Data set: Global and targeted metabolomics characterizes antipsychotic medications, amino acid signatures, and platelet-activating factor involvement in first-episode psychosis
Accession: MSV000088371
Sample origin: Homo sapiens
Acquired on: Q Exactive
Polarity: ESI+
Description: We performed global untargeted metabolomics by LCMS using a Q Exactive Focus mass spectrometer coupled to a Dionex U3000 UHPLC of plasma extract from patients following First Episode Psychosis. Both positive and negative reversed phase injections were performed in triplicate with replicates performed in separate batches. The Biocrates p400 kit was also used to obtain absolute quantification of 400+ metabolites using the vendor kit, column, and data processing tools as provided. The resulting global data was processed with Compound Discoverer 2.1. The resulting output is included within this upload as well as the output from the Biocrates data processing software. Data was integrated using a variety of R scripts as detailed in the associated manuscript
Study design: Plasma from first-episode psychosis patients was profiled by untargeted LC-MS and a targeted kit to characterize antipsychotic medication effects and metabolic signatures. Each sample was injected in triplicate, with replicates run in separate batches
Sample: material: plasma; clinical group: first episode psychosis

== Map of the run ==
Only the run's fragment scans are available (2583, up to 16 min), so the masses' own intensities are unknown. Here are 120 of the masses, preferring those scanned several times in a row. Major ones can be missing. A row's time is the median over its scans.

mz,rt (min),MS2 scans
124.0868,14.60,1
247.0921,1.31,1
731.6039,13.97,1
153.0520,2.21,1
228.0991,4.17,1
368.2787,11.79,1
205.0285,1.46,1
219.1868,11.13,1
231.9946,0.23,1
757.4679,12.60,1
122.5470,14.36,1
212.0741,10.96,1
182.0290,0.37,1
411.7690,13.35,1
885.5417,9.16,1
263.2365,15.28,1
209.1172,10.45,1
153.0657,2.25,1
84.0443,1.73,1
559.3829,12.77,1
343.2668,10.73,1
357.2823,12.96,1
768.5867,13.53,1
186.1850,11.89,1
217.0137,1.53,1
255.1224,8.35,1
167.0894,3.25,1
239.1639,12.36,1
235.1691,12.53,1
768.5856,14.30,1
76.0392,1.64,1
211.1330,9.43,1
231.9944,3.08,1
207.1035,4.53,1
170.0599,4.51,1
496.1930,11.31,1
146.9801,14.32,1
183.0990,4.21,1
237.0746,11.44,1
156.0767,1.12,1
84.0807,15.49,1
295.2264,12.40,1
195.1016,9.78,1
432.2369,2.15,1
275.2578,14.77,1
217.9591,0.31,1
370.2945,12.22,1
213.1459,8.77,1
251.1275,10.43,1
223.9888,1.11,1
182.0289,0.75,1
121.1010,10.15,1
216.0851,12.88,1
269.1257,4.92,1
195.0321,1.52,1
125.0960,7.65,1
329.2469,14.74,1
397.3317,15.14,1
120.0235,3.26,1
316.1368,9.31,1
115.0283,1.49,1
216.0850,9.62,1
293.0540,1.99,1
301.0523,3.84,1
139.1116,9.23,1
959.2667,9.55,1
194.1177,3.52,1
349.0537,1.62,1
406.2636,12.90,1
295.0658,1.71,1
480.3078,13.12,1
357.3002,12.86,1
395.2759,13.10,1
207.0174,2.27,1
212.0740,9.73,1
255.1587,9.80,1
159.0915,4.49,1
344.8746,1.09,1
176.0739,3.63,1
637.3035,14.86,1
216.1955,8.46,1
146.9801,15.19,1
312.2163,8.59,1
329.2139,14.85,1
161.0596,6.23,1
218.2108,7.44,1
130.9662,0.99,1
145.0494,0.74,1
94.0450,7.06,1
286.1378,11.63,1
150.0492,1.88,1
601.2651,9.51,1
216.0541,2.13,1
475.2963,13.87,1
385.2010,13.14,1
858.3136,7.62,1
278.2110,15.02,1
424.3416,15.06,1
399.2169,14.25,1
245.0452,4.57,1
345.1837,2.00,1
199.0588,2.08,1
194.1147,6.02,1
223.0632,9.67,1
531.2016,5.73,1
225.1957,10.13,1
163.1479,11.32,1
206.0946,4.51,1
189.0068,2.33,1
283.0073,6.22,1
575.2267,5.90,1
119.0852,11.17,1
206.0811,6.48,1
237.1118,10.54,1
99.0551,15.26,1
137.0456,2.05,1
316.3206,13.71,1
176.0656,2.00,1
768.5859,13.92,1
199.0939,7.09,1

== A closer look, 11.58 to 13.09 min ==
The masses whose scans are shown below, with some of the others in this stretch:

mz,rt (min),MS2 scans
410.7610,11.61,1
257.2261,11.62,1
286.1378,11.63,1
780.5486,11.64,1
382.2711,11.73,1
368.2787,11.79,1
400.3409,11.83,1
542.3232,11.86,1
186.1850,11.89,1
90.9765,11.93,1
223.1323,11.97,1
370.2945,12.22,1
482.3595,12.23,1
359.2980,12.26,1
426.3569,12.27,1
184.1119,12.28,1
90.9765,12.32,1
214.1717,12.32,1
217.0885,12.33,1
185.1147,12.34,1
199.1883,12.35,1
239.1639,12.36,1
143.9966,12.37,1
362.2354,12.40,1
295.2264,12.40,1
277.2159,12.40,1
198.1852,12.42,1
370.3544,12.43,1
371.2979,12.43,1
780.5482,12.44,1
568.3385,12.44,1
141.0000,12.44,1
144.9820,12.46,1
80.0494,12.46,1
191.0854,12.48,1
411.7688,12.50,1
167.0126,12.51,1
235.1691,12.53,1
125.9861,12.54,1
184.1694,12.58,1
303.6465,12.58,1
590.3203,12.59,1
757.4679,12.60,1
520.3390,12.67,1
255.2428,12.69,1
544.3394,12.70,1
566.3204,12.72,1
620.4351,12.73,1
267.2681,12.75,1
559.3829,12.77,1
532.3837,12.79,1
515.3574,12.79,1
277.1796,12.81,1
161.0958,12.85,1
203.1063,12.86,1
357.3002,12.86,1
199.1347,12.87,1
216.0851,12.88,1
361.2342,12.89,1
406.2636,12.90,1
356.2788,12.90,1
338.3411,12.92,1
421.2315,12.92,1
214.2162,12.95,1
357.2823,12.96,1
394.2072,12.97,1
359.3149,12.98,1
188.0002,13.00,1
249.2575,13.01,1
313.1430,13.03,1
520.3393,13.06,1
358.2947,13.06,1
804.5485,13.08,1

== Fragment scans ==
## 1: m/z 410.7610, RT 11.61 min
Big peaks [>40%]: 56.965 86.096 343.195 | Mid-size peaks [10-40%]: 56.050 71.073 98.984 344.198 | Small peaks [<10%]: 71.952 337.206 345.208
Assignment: By mass alone: 86.096 C5H12N+, 56.050 C3H6N+. Often a marker: 86.096 (leucine or isoleucine immonium); isomers are possible.

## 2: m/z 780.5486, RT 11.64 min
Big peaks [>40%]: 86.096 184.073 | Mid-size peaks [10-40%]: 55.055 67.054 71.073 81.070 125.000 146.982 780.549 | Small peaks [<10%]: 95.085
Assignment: A weak lead: PC 36:5, C44H78NO8P, [M+H]+.
Peaks:
55.055 C4H7+
67.054 C5H7+
81.070 C6H9+
86.096 C5H12N+
95.085 C7H11+
125.000 C2H6O4P+
184.073 C5H15NO4P+
780.549 precursor

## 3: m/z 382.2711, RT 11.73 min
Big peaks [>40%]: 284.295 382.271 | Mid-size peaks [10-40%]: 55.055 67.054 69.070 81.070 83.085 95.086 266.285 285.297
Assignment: Likely the lipid SPBP 18:0;O2 (C18H40NO5P, [M+H]+).
Peaks:
55.055 C4H7+
67.054 C5H7+
69.070 C5H9+
81.070 C6H9+
83.085 C6H11+
95.086 C7H11+
284.295 C18H38NO+ (loss of H3PO4)
382.271 precursor

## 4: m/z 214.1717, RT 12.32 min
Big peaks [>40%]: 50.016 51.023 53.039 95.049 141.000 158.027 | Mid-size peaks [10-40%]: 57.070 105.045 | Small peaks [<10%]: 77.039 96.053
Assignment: Not annotated.

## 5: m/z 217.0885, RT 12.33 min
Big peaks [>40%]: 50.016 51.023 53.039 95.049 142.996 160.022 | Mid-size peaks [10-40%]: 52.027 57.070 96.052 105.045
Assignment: Candidate ion formulas, none certain: C10H17O3S+, score 0.10. By mass alone: 95.049 C6H7O+, 57.070 C4H9+, 53.039 C4H5+, 51.023 C4H3+.

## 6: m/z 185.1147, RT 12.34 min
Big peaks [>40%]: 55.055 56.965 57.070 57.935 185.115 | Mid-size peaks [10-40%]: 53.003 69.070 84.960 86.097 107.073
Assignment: Ion formula probably C13H14N+. The selected precursor is its M+1 isotope peak.

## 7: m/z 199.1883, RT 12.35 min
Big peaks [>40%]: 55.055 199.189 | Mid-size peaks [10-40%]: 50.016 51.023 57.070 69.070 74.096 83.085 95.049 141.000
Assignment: C12H24NO+; most likely C12H23NO as [M+H]+. No structure assigned. The selected precursor is its M+1 isotope peak.

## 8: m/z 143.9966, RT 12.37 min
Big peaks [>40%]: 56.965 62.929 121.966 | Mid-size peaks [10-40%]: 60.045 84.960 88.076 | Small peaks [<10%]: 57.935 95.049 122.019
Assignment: Likely inorganic or metal-containing ion.

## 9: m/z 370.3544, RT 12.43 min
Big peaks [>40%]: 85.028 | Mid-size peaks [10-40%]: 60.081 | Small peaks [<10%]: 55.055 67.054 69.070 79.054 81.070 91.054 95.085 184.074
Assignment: Composition C27H45+; not identified further. The selected precursor is its M+1 isotope peak.

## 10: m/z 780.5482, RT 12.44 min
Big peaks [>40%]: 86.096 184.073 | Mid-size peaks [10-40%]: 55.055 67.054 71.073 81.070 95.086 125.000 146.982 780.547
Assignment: A weak lead: PC 36:5, C44H78NO8P, [M+H]+.
Peaks:
55.055 C4H7+
67.054 C5H7+
81.070 C6H9+
86.096 C5H12N+
95.086 C7H11+
125.000 C2H6O4P+
184.073 C5H15NO4P+
780.547 precursor

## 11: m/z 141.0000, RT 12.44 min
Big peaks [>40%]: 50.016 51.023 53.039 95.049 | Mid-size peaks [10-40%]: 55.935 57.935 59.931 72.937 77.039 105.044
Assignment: Composition C6H5O2S+; not identified further.
Peaks:
50.016 C4H2+•
51.023 C4H3+ (loss of C2H2O2S)
53.039 C4H5+ (loss of C2O2S)
77.039 C6H5+ (loss of O2S)

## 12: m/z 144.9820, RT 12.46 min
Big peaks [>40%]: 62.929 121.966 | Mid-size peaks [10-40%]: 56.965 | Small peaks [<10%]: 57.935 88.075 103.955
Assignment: Likely inorganic or metal-containing ion.

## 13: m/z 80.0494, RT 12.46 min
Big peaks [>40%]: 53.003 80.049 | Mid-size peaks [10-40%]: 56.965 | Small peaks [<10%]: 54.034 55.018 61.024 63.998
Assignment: Ion formula probably C5H6N+. This spectrum alone may not be enough to confirm it. Much of the strong signal is not assigned to this ion.

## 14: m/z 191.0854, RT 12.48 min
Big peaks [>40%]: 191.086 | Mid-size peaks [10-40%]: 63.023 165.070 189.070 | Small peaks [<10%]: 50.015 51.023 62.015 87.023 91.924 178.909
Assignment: Ion formula probably C15H11+.
Peaks:
50.015 C4H2+•
51.023 C4H3+
63.023 C5H3+
165.070 C13H9+ (loss of C2H2)
191.086 precursor

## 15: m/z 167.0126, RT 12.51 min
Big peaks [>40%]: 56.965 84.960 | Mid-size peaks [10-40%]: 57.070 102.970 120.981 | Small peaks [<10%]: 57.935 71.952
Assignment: Likely inorganic or metal-containing ion.

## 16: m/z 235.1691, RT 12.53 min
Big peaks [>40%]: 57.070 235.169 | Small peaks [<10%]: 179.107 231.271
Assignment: Likely 3,5-Ditert-butyl-4-hydroxybenzaldehyde, CC(C)(C)c1cc(C=O)cc(C(C)(C)C)c1O (C15H22O2, [M+H]+).
Chance of each structure for C15H22O2 [M+H]+:
83% 3,5-Ditert-butyl-4-hydroxybenzaldehyde, CC(C)(C)c1cc(C=O)cc(C(C)(C)C)c1O
6% 3,5-Di-tert-butylsalicylaldehyde, CC(C)(C)c1cc(C=O)c(O)c(C(C)(C)C)c1
11% none of these
Peaks:
57.070 C4H9+
179.107 C11H15O2+ (loss of C4H8)
235.169 precursor

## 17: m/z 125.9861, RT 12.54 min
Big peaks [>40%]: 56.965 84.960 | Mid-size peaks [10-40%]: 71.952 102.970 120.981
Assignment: Likely inorganic or metal-containing ion.

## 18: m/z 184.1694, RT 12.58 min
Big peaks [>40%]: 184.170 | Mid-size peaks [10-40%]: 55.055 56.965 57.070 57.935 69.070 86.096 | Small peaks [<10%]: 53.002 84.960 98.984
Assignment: Ion formula probably C11H22NO+.
Peaks:
53.002 C3HO+
55.055 C4H7+
57.070 C4H9+
69.070 C5H9+
86.096 C5H12N+ (loss of C6H10O)
184.170 precursor

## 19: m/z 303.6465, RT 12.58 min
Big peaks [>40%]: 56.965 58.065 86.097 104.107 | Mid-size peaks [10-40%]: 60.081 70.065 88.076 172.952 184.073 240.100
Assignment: By mass alone: 88.076 C4H10NO+, 86.097 C5H12N+, 70.065 C4H8N+, 60.081 C3H10N+, 58.065 C3H8N+. Often a marker: 70.065 (proline immonium); isomers are possible.

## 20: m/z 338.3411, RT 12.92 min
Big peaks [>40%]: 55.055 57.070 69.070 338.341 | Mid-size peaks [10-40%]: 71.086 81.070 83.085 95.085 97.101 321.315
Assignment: Tentative: FA 22:1 amide (C22H43NO, [M+H]+).
Peaks:
55.055 C4H7+
57.070 C4H9+
69.070 C5H9+
71.086 C5H11+
81.070 C6H9+
83.085 C6H11+
95.085 C7H11+
97.101 C7H13+
321.315 C22H41O+ (loss of NH3)
338.341 precursor

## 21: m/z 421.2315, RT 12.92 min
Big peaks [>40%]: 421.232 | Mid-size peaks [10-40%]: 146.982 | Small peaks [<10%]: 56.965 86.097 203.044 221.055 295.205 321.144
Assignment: C18H39NaO7P+; most likely C18H39O7P as [M+Na]+. No structure assigned.
Chance of each structure for C18H39O7P [M+Na]+:
17% Tri(butoxyethyl)phosphate, CCCCOCCOP(=O)(OCCOCCCC)OCCOCCCC
83% none of these
Peaks:
146.982 C2H5NaO4P+
203.044 C6H13NaO4P+
221.055 C6H15NaO5P+
321.144 C12H27NaO6P+
421.232 precursor

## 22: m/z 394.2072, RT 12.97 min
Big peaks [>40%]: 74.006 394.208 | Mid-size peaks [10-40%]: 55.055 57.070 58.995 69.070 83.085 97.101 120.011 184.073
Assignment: C18H36NO4S2+; most likely C18H35NO4S2 as [M+H]+. No structure assigned.
Chance of each structure for C18H35NO4S2 [M+H]+:
21% CCCCCCCCCCCCOC(=O)CCSSCC(N)C(=O)O (in silico)
79% none of these
Peaks:
55.055 C4H7+
57.070 C4H9+
58.995 C2H3S+
69.070 C5H9+
74.006 C2H4NS+
83.085 C6H11+
97.101 C7H13+
120.011 C3H6NO2S+
394.208 precursor

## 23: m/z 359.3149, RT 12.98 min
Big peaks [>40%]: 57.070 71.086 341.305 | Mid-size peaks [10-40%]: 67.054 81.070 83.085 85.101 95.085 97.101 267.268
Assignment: Lipid MG 18:0 (C21H42O4, [M+H]+), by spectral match. The spectrum gives chain length, not branching or attachment site.
Peaks:
57.070 C4H9+
67.054 C5H7+
71.086 C5H11+
81.070 C6H9+
83.085 C6H11+
85.101 C6H13+
95.085 C7H11+
97.101 C7H13+
267.268 C18H35O+ (loss of C3H8O3)
341.305 C21H41O3+ (loss of H2O)

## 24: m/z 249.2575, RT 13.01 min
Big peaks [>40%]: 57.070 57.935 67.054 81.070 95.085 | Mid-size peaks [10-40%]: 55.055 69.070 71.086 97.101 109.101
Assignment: Composition C18H33+; not identified further.
Peaks:
55.055 C4H7+
57.070 C4H9+
67.054 C5H7+
69.070 C5H9+
71.086 C5H11+
81.070 C6H9+
95.085 C7H11+
97.101 C7H13+
109.101 C8H13+

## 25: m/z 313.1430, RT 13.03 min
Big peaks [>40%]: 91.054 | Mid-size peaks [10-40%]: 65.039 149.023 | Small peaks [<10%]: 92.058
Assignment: Composition C19H21O4+; not identified further.
Peaks:
65.039 C5H5+
91.054 C7H7+
149.023 C8H5O3+

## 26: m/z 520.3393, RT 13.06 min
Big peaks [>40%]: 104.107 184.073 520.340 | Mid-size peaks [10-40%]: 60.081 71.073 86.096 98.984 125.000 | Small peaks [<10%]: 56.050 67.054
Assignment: Level 3: LPC 18:2 | C26H50NO7P | [M+H]+.
Peaks:
56.050 C3H6N+
60.081 C3H10N+
67.054 C5H7+
86.096 C5H12N+
98.984 H4O4P+
104.107 C5H14NO+
125.000 C2H6O4P+
184.073 C5H15NO4P+
520.340 precursor

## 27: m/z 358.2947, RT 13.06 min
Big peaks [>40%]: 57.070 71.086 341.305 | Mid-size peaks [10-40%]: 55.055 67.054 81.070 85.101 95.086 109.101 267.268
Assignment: Composition C20H40NO4+; not identified further.
Peaks:
55.055 C4H7+
57.070 C4H9+
67.054 C5H7+
71.086 C5H11+
81.070 C6H9+
85.101 C6H13+
95.086 C7H11+
109.101 C8H13+
267.268 C18H35O+ (loss of C2H5NO3)

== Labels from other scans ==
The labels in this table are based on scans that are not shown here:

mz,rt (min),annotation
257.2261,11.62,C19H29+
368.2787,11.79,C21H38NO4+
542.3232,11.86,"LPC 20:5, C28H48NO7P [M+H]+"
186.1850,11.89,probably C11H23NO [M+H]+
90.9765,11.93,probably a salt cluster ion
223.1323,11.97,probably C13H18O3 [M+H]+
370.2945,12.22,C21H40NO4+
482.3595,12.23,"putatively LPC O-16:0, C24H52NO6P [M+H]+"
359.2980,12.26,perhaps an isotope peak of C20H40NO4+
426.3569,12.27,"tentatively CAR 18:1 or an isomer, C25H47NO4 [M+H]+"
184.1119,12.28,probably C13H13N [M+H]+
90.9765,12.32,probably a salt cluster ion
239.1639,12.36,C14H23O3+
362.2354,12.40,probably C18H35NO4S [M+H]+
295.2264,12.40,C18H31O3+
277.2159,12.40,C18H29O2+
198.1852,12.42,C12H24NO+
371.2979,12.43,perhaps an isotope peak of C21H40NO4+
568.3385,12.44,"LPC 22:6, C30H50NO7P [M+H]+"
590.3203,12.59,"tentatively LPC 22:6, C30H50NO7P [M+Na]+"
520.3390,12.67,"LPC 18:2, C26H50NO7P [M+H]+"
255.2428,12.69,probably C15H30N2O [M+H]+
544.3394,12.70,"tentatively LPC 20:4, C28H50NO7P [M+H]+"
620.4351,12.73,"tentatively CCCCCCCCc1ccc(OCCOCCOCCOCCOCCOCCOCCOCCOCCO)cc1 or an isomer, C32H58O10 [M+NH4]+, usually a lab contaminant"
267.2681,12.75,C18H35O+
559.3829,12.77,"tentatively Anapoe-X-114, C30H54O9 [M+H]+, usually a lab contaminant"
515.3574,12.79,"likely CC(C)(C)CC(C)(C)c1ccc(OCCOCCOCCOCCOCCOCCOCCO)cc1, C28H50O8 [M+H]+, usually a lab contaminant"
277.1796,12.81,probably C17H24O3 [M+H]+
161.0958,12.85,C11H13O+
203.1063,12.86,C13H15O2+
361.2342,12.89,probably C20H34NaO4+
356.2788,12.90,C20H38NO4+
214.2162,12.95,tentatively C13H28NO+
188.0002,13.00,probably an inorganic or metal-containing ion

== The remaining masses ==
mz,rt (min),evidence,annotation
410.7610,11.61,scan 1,unlabelled
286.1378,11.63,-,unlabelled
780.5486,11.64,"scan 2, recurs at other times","tentatively PC 36:5, C44H78NO8P [M+H]+ (perhaps background, or a peak's tail)"
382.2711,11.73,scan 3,"likely SPBP 18:0;O2, C18H40NO5P [M+H]+"
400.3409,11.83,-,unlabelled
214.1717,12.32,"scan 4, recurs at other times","unlabelled (perhaps background, or a peak's tail)"
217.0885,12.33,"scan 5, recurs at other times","unlabelled (perhaps background, or a peak's tail)"
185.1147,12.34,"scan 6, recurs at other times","perhaps an isotope peak of C13H14N+ (perhaps background, or a peak's tail)"
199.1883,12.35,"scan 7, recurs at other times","perhaps an isotope peak of C12H24NO+ (perhaps background, or a peak's tail)"
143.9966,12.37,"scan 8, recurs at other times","probably an inorganic or metal-containing ion (perhaps background, or a peak's tail)"
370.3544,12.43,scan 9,perhaps an isotope peak of C27H45+
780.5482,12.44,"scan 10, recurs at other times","tentatively PC 36:5, C44H78NO8P [M+H]+ (perhaps background, or a peak's tail)"
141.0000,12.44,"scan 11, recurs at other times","C6H5O2S+ (perhaps background, or a peak's tail)"
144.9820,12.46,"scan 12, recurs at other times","probably an inorganic or metal-containing ion (perhaps background, or a peak's tail)"
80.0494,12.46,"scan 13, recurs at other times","tentatively C5H6N+ (the spectrum may be mixed) (perhaps background, or a peak's tail)"
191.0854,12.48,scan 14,tentatively C15H11+
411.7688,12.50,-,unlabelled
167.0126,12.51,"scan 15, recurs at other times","probably an inorganic or metal-containing ion (perhaps background, or a peak's tail)"
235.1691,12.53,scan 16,"likely 3,5-Ditert-butyl-4-hydroxybenzaldehyde, C15H22O2 [M+H]+, usually a lab contaminant"
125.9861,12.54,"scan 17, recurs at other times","probably an inorganic or metal-containing ion (perhaps background, or a peak's tail)"
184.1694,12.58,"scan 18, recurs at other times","tentatively C11H22NO+ (perhaps background, or a peak's tail)"
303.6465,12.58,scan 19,unlabelled
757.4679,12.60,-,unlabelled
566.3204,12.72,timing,probably [M+Na]+ of the molecule that gives 544.3394 (tentatively LPC 20:4)
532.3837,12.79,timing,"probably [M+NH4]+ of the molecule that gives 515.3574 (C28H50O8), usually a lab contaminant"
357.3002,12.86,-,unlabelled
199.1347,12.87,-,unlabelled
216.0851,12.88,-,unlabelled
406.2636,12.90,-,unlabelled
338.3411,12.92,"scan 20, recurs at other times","tentatively FA 22:1 amide or an isomer, C22H43NO [M+H]+, usually a lab contaminant (perhaps background, or a peak's tail)"
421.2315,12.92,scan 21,probably C18H39O7P [M+Na]+
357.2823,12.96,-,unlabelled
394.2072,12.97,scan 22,probably C18H35NO4S2 [M+H]+
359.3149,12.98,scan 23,"putatively MG 18:0, C21H42O4 [M+H]+"
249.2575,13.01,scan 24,C18H33+
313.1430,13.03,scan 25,C19H21O4+
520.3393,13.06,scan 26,"LPC 18:2, C26H50NO7P [M+H]+"
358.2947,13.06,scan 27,C20H40NO4+
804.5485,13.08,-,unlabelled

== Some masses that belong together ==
- At 12.70 min, 2 masses probably come from one molecule, tentatively LPC 20:4 (C28H50NO7P): 544.3394 [M+H]+ and 566.3204 [M+Na]+.
- At 12.79 min, 2 masses probably come from one molecule, likely CC(C)(C)CC(C)(C)c1ccc(OCCOCCOCCOCCOCCOCCOCCO)cc1 (C28H50O8), usually a lab contaminant: 515.3574 [M+H]+ and 532.3837 [M+NH4]+.